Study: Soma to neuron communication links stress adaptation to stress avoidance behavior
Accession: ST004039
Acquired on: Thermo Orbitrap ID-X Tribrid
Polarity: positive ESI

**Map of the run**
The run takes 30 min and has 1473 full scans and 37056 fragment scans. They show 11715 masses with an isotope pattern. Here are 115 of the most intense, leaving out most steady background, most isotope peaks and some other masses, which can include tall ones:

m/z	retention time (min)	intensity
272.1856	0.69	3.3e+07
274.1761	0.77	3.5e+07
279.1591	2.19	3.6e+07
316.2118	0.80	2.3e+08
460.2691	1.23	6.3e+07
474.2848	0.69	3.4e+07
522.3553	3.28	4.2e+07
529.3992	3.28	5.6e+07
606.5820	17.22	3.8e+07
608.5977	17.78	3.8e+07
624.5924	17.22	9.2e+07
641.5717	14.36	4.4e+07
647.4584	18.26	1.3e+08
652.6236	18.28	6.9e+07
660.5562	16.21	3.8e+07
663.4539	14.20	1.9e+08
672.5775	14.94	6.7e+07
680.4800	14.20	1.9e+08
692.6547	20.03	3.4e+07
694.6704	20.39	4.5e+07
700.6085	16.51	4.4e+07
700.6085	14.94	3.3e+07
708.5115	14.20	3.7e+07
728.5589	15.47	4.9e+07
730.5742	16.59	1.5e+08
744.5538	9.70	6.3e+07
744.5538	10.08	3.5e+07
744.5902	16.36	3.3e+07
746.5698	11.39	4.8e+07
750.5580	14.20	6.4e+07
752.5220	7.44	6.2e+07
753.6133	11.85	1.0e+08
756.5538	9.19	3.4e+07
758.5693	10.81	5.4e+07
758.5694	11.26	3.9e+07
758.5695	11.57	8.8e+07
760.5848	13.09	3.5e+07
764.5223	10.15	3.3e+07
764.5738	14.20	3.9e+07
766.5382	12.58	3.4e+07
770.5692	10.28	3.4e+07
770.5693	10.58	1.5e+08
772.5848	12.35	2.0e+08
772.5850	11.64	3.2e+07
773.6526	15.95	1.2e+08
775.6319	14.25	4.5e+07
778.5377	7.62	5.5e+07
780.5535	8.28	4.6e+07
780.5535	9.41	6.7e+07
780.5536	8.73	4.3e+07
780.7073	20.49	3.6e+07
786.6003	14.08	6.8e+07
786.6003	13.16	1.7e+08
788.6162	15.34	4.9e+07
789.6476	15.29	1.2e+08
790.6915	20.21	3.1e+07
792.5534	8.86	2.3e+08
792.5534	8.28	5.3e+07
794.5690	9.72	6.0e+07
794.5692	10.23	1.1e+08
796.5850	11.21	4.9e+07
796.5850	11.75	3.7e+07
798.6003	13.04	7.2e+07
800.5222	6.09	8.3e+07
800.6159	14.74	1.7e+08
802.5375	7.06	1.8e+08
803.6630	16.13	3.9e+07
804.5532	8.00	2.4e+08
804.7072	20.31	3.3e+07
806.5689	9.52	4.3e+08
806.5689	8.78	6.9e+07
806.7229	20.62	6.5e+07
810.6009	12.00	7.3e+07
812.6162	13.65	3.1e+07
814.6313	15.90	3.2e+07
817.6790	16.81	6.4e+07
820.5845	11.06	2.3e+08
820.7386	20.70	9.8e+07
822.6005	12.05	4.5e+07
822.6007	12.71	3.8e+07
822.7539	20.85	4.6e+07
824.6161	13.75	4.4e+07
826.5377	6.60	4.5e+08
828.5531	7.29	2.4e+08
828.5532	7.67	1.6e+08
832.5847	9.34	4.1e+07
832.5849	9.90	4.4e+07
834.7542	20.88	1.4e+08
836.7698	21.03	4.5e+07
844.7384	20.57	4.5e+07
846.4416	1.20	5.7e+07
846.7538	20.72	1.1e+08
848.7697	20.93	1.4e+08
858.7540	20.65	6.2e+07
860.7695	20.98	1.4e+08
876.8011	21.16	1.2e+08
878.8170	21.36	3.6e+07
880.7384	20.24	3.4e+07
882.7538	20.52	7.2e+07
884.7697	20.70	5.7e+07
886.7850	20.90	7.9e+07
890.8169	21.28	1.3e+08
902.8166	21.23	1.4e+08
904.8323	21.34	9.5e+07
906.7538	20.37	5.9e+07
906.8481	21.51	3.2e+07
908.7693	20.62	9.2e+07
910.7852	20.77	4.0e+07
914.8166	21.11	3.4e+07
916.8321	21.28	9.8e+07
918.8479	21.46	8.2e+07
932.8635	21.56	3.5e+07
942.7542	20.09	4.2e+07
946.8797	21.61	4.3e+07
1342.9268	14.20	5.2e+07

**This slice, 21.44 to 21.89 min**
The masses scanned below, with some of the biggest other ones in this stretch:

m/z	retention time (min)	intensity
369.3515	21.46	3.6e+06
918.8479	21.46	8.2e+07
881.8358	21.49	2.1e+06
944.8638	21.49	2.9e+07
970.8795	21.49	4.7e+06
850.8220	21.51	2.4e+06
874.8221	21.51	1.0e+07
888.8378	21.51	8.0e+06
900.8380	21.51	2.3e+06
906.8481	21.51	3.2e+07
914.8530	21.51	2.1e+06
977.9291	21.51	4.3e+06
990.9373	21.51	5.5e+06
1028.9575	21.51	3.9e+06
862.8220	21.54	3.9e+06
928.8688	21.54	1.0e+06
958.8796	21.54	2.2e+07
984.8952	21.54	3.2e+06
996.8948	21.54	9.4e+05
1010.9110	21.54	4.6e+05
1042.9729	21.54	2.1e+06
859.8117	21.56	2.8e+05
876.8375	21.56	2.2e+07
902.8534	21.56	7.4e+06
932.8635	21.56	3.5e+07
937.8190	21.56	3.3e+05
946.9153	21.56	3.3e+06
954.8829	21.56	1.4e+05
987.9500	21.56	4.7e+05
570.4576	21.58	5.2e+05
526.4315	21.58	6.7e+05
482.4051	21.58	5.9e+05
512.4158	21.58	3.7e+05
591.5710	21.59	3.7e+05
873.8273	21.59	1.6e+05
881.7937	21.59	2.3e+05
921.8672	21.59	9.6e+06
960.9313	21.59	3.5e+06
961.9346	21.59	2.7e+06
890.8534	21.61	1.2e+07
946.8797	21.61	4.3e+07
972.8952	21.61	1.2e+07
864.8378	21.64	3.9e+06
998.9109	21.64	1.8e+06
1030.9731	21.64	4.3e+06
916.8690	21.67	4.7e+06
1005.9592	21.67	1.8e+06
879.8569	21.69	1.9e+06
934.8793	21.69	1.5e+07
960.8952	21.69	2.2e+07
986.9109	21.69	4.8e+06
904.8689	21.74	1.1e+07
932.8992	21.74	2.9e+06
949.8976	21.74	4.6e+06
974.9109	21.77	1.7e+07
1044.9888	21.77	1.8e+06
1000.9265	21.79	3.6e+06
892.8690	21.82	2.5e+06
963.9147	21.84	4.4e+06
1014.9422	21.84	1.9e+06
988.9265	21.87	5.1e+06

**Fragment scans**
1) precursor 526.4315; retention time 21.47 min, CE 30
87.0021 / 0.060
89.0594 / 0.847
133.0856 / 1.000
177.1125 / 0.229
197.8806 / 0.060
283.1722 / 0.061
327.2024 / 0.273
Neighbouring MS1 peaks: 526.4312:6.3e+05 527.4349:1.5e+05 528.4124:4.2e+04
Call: Ion C27H60NO8+, likely [M+NH4]+ of C27H56O8; structure open. Estimated probability 0.98.
Possible structures for C27H56O8 [M+NH4]+ (probability): 0.19 CCCCCCCCCCCCCOCCOCCOCCOCCOCCOCCOCCO; 0.10 CCCCCCCCCCCC(C)OCCOCCOCCOCCOCCOCCOCCO (in silico); 0.71 not listed

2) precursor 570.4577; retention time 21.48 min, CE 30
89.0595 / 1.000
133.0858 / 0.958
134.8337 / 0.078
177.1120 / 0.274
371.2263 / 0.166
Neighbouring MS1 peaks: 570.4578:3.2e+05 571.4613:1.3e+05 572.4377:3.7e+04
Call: Ion C29H64NO9+, likely [M+NH4]+ of C29H60O9; structure open. Estimated probability 0.95.
Possible structures for C29H60O9 [M+NH4]+ (probability): 0.26 CCCCCCCCCCCC(C)OCCOCCOCCOCCOCCOCCOCCOCCO; 0.14 CCCCCCCCCCCCCOCCOCCOCCOCCOCCOCCOCCOCCO; 0.04 CCCCCCCCCCC(CC)OCCOCCOCCOCCOCCOCCOCCOCCO (in silico); 0.03 CCCCCCC(CCCCCC)OCCOCCOCCOCCOCCOCCOCCOCCO (in silico); 0.53 not listed
Peak formulas, by exact mass: 89.0595: C4H9O2+; 133.0858: C6H13O3+; 177.1120: C8H17O4+; 371.2263: C16H35O9+

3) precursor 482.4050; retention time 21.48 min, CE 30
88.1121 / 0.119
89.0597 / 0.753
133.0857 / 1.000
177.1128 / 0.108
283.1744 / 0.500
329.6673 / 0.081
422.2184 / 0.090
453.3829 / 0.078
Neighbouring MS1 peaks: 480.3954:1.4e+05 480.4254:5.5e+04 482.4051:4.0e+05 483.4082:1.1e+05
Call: Ion C25H56NO7+, likely [M+NH4]+ of C25H52O7; structure open. Estimated probability 0.93.
Possible structures for C25H52O7 [M+NH4]+ (probability): 0.28 CCCCCCCCCCCCCOCCOCCOCCOCCOCCOCCO; 0.06 CCCCCCCCCCCC(C)OCCOCCOCCOCCOCCOCCO (in silico); 0.66 not listed
Peak formulas, by exact mass: 283.1744: C12H27O7+

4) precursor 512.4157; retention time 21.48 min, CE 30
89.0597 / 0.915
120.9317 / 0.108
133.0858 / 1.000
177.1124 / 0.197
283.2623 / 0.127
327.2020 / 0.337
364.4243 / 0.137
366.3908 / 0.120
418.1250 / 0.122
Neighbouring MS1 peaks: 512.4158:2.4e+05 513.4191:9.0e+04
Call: Ion C26H58NO8+, likely [M+NH4]+ of C26H54O8; structure open. Estimated probability 0.94.
Peak formulas, by exact mass: 89.0597: C4H9O2+; 133.0858: C6H13O3+; 177.1124: C8H17O4+

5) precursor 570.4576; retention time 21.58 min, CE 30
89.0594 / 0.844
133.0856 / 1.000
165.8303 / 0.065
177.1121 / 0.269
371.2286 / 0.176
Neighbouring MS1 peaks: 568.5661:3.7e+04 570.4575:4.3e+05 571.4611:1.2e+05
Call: Ion C29H64NO9+, likely [M+NH4]+ of C29H60O9; structure open. Estimated probability 0.95.
Possible structures for C29H60O9 [M+NH4]+ (probability): 0.26 CCCCCCCCCCCC(C)OCCOCCOCCOCCOCCOCCOCCOCCO; 0.14 CCCCCCCCCCCCCOCCOCCOCCOCCOCCOCCOCCOCCO; 0.04 CCCCCCCCCCC(CC)OCCOCCOCCOCCOCCOCCOCCOCCO (in silico); 0.03 CCCCCCC(CCCCCC)OCCOCCOCCOCCOCCOCCOCCOCCO (in silico); 0.53 not listed
Peak formulas, by exact mass: 89.0594: C4H9O2+; 133.0856: C6H13O3+; 177.1121: C8H17O4+

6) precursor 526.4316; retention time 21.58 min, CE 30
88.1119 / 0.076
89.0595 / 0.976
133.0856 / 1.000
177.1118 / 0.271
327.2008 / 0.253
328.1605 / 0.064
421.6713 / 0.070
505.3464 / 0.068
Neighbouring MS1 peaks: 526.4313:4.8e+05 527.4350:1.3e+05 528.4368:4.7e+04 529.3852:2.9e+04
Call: Ion C27H60NO8+, likely [M+NH4]+ of C27H56O8; structure open. Estimated probability 0.97.
Possible structures for C27H56O8 [M+NH4]+ (probability): 0.19 CCCCCCCCCCCCCOCCOCCOCCOCCOCCOCCOCCO; 0.10 CCCCCCCCCCCC(C)OCCOCCOCCOCCOCCOCCOCCO (in silico); 0.71 not listed
Peak formulas, by exact mass: 327.2008: C14H31O8+

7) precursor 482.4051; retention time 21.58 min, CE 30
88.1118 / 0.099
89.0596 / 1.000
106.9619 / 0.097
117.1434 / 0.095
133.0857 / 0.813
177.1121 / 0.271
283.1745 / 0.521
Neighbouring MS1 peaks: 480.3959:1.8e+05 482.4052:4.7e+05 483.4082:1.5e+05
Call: Ion C25H56NO7+, likely [M+NH4]+ of C25H52O7; structure open. Estimated probability 0.93.
Possible structures for C25H52O7 [M+NH4]+ (probability): 0.28 CCCCCCCCCCCCCOCCOCCOCCOCCOCCOCCO; 0.06 CCCCCCCCCCCC(C)OCCOCCOCCOCCOCCOCCO (in silico); 0.66 not listed
Peak formulas, by exact mass: 283.1745: C12H27O7+

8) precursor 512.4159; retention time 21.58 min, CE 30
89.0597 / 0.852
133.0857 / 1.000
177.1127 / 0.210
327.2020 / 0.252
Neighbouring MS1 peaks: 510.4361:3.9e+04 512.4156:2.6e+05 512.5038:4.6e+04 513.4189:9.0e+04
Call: Ion C26H58NO8+, likely [M+NH4]+ of C26H54O8; structure open. Estimated probability 0.96. Class: Organooxygen compounds.
Peak formulas, by exact mass: 89.0597: C4H9O2+; 133.0857: C6H13O3+; 177.1127: C8H17O4+

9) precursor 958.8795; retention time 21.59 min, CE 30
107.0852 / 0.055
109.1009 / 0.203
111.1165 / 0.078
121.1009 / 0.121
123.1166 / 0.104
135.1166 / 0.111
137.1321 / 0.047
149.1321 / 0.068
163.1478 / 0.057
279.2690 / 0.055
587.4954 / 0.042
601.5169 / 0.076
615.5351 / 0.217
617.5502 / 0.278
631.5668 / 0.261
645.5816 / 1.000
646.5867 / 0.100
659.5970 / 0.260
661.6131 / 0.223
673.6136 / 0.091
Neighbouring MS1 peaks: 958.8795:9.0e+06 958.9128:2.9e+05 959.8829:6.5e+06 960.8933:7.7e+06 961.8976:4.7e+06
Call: triacylglycerol; TG 58:3; C61H112O6; [M+NH4]+.
Peak formulas, by exact mass: 107.0852: C8H11+; 109.1009: C8H13+; 111.1165: C8H15+; 121.1009: C9H13+; 123.1166: C9H15+; 135.1166: C10H15+; 137.1321: C10H17+; 149.1321: C11H17+; 163.1478: C12H19+; 601.5169: C39H69O4+; 615.5351: C40H71O4+; 617.5502: C40H73O4+; 631.5668: C41H75O4+; 645.5816: C42H77O4+; 659.5970: C43H79O4+; 661.6131: C43H81O4+; 673.6136: C44H81O4+

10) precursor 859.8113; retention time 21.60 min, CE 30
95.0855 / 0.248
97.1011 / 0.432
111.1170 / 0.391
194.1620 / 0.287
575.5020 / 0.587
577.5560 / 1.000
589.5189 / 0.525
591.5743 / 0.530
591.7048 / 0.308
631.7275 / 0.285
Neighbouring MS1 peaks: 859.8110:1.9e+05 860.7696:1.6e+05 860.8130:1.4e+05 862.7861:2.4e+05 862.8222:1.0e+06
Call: Best ion formula, uncertain: C56H107O5+.
Peak formulas, by exact mass: 95.0855: C7H11+; 97.1011: C7H13+; 111.1170: C8H15+; 575.5020: C37H67O4+; 577.5560: C38H73O3+; 589.5189: C38H69O4+

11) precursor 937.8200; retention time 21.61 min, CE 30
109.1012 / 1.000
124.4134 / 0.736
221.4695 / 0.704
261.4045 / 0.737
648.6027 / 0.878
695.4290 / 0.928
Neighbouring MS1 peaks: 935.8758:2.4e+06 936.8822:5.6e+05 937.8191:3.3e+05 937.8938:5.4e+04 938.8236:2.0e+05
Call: The ion is C59H110NaO6+. This ion alone may not settle the call. Much of the strong signal is not assigned to this ion.

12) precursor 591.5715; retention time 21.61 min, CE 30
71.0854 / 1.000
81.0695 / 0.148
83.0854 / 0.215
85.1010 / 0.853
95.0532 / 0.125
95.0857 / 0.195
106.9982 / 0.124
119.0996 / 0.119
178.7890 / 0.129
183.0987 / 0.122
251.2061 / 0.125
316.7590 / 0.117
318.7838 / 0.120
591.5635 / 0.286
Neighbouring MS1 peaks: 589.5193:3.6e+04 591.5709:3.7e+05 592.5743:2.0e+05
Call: Candidate ion formulas, none certain: C39H75O3+, score 0.78. If C39H75O3+: assigned product ions: 95.0857 C7H11+, 85.1010 C6H13+, 83.0854 C6H11+, 81.0695 C6H9+, 71.0854 C5H11+.

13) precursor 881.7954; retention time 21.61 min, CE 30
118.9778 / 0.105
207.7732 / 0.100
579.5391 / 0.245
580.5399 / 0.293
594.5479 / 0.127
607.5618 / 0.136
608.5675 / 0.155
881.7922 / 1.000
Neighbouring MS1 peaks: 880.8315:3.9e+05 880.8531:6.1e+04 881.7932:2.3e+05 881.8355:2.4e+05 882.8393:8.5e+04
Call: Elutes with scan 10, and together they fit one molecule, C56H106O5, as [M+H]+ there and [M+Na]+ here. So this ion is probably C56H106NaO5+.

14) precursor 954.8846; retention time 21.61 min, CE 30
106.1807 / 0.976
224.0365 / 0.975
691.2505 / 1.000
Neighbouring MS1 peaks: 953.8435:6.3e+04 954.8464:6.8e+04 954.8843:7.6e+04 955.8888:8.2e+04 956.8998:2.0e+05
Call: Best ion formula, uncertain: C62H116NO5+. This ion alone may not settle the call. Much of the strong signal is not assigned to this ion.

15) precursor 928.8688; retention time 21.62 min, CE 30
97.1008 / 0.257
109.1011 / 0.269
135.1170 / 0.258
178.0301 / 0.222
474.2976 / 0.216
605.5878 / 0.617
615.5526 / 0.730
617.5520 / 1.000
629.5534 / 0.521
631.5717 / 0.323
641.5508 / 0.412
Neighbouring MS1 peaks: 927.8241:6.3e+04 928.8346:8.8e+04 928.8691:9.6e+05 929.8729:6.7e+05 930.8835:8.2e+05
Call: Best ion formula, uncertain: C60H114NO5+. This scan alone may not settle the call.

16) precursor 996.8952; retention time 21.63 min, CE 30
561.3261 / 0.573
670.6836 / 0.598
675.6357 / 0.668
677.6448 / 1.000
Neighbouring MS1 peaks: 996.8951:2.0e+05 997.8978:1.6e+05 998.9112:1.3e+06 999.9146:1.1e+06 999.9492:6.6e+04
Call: The ion is C64H118NO6+. Estimated probability 0.93.
Peak formulas, by exact mass: 670.6836: C46H88NO+; 677.6448: C44H85O4+

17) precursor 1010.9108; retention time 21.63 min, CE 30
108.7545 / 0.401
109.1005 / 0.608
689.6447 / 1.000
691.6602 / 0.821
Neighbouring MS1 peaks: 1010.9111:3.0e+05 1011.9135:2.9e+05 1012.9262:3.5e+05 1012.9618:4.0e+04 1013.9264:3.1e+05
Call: Best ion formula, uncertain: C65H120NO6+.
Peak formulas, by exact mass: 109.1005: C8H13+; 689.6447: C45H85O4+; 691.6602: C45H87O4+

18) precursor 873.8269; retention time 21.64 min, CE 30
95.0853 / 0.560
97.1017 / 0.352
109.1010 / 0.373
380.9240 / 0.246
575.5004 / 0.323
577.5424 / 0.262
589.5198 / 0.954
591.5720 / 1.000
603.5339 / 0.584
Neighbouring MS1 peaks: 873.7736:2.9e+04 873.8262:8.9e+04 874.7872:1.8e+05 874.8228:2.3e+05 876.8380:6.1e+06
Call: By mass alone: 109.1010 C8H13+, 95.0853 C7H11+.

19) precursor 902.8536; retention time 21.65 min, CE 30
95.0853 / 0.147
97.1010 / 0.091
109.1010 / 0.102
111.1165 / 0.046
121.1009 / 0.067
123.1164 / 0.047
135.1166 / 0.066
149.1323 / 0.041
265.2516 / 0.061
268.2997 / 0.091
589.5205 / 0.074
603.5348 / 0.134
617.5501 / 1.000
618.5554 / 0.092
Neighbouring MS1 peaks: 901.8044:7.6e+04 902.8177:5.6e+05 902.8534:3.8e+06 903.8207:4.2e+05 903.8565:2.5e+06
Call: Best ion formula, uncertain: C58H112NO5+.
Peak formulas, by exact mass: 95.0853: C7H11+; 97.1010: C7H13+; 109.1010: C8H13+; 111.1165: C8H15+; 121.1009: C9H13+; 123.1164: C9H15+; 135.1166: C10H15+; 149.1323: C11H17+; 265.2516: C18H33O+; 268.2997: C18H38N+; 603.5348: C39H71O4+; 617.5501: C40H73O4+

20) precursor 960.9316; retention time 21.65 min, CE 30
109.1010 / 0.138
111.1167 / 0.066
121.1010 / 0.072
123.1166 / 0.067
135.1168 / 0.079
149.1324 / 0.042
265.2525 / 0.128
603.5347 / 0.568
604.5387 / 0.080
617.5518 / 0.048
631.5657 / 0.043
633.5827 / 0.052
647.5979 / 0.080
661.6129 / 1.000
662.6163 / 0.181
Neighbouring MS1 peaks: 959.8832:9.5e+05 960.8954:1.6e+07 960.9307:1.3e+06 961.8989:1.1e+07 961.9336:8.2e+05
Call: By mass alone: 135.1168 C10H15+, 123.1166 C9H15+, 121.1010 C9H13+, 111.1167 C8H15+, 109.1010 C8H13+. The spectrum may be mixed.

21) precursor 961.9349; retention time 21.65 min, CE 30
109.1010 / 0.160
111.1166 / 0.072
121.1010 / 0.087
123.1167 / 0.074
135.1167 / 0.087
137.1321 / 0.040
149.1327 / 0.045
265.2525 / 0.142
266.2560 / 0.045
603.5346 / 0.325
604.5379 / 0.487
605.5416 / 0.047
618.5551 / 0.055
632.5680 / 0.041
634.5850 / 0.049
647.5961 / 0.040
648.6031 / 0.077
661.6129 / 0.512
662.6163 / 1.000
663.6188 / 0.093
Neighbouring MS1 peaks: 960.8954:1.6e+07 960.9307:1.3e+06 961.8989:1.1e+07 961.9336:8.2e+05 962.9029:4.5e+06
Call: By mass alone: 135.1167 C10H15+, 123.1167 C9H15+, 121.1010 C9H13+, 111.1166 C8H15+, 109.1010 C8H13+. The spectrum may be mixed.

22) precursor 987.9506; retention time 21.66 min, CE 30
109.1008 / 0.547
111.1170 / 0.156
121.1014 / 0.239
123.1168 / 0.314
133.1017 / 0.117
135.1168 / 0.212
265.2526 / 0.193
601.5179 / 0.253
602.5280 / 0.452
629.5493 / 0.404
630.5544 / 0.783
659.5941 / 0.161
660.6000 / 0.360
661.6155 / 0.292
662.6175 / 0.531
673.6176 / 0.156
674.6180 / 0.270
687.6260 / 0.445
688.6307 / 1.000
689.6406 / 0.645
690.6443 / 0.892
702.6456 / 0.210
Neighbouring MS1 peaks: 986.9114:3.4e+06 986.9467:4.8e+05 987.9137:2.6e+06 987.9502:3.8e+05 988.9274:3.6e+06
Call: By mass alone: 135.1168 C10H15+, 123.1168 C9H15+, 121.1014 C9H13+, 111.1170 C8H15+, 109.1008 C8H13+. The spectrum may be mixed.

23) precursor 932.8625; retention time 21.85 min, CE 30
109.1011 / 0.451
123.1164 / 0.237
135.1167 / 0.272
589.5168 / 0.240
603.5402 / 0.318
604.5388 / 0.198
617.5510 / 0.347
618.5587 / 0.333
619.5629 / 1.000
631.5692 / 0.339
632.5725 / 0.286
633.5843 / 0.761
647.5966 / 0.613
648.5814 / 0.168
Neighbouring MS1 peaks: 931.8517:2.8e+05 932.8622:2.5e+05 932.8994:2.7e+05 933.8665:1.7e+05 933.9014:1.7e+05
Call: The ion is C59H114NO6+. The spectrum may be mixed.

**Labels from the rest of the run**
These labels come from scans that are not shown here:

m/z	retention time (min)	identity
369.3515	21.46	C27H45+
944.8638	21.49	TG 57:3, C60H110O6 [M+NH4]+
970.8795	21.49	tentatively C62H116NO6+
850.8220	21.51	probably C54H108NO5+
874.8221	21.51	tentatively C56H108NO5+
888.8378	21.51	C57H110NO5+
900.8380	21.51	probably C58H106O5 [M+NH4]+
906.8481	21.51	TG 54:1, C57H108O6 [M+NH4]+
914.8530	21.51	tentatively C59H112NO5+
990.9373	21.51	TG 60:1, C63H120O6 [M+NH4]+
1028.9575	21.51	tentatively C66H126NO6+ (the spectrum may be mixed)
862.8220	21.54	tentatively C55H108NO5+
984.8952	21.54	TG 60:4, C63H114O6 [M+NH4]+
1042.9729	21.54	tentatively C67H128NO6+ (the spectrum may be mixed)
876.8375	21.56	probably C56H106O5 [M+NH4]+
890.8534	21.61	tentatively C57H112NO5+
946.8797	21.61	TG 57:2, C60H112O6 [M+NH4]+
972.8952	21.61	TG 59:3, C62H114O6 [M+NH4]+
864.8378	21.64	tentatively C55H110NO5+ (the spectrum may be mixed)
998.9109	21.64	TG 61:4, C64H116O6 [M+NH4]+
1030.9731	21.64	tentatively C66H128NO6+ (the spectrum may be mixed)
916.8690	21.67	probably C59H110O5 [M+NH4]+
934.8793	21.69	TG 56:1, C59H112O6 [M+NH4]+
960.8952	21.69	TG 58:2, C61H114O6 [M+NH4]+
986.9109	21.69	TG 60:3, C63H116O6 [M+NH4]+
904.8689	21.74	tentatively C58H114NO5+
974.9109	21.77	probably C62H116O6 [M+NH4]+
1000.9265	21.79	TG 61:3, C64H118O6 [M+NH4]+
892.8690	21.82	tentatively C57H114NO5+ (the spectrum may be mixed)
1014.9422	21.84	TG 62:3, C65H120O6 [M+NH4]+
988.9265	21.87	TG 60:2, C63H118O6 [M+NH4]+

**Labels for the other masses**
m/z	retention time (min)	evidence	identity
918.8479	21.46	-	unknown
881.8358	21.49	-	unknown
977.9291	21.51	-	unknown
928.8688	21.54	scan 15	tentatively C60H114NO5+
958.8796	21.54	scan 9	TG 58:3, C61H112O6 [M+NH4]+
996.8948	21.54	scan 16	C64H118NO6+
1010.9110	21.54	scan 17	tentatively C65H120NO6+
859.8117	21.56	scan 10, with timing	probably [M+H]+ of the molecule that gives 876.8375 (C56H106O5)
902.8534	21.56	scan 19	tentatively C58H112NO5+
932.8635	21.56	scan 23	probably C59H114NO6+ (the spectrum may be mixed)
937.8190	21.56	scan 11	probably C59H110NaO6+ (the spectrum may be mixed)
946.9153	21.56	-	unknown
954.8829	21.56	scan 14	tentatively C62H116NO5+ (the spectrum may be mixed)
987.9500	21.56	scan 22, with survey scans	probably an isotope peak of 986.9467
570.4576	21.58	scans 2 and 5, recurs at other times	probably C29H60O9 [M+NH4]+ (perhaps background, or a peak's tail)
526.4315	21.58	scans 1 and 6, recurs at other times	probably C27H56O8 [M+NH4]+ (perhaps background, or a peak's tail)
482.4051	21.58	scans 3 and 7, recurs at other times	probably C25H52O7 [M+NH4]+ (perhaps background, or a peak's tail)
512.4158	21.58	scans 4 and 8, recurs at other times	probably C26H54O8 [M+NH4]+ (perhaps background, or a peak's tail)
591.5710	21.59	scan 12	unknown
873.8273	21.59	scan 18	unknown
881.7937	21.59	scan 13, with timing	probably [M+Na]+ of the molecule that gives 876.8375 (C56H106O5)
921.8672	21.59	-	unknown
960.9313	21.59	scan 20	unknown
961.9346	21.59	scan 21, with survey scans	probably an isotope peak of 960.9313
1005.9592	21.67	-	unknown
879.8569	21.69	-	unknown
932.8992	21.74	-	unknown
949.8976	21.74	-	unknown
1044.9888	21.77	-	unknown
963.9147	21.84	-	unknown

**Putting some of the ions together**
- At 21.56 min, 3 masses probably come from one molecule, C56H106O5: 876.8375 [M+NH4]+, 859.8117 [M+H]+ and 881.7937 [M+Na]+.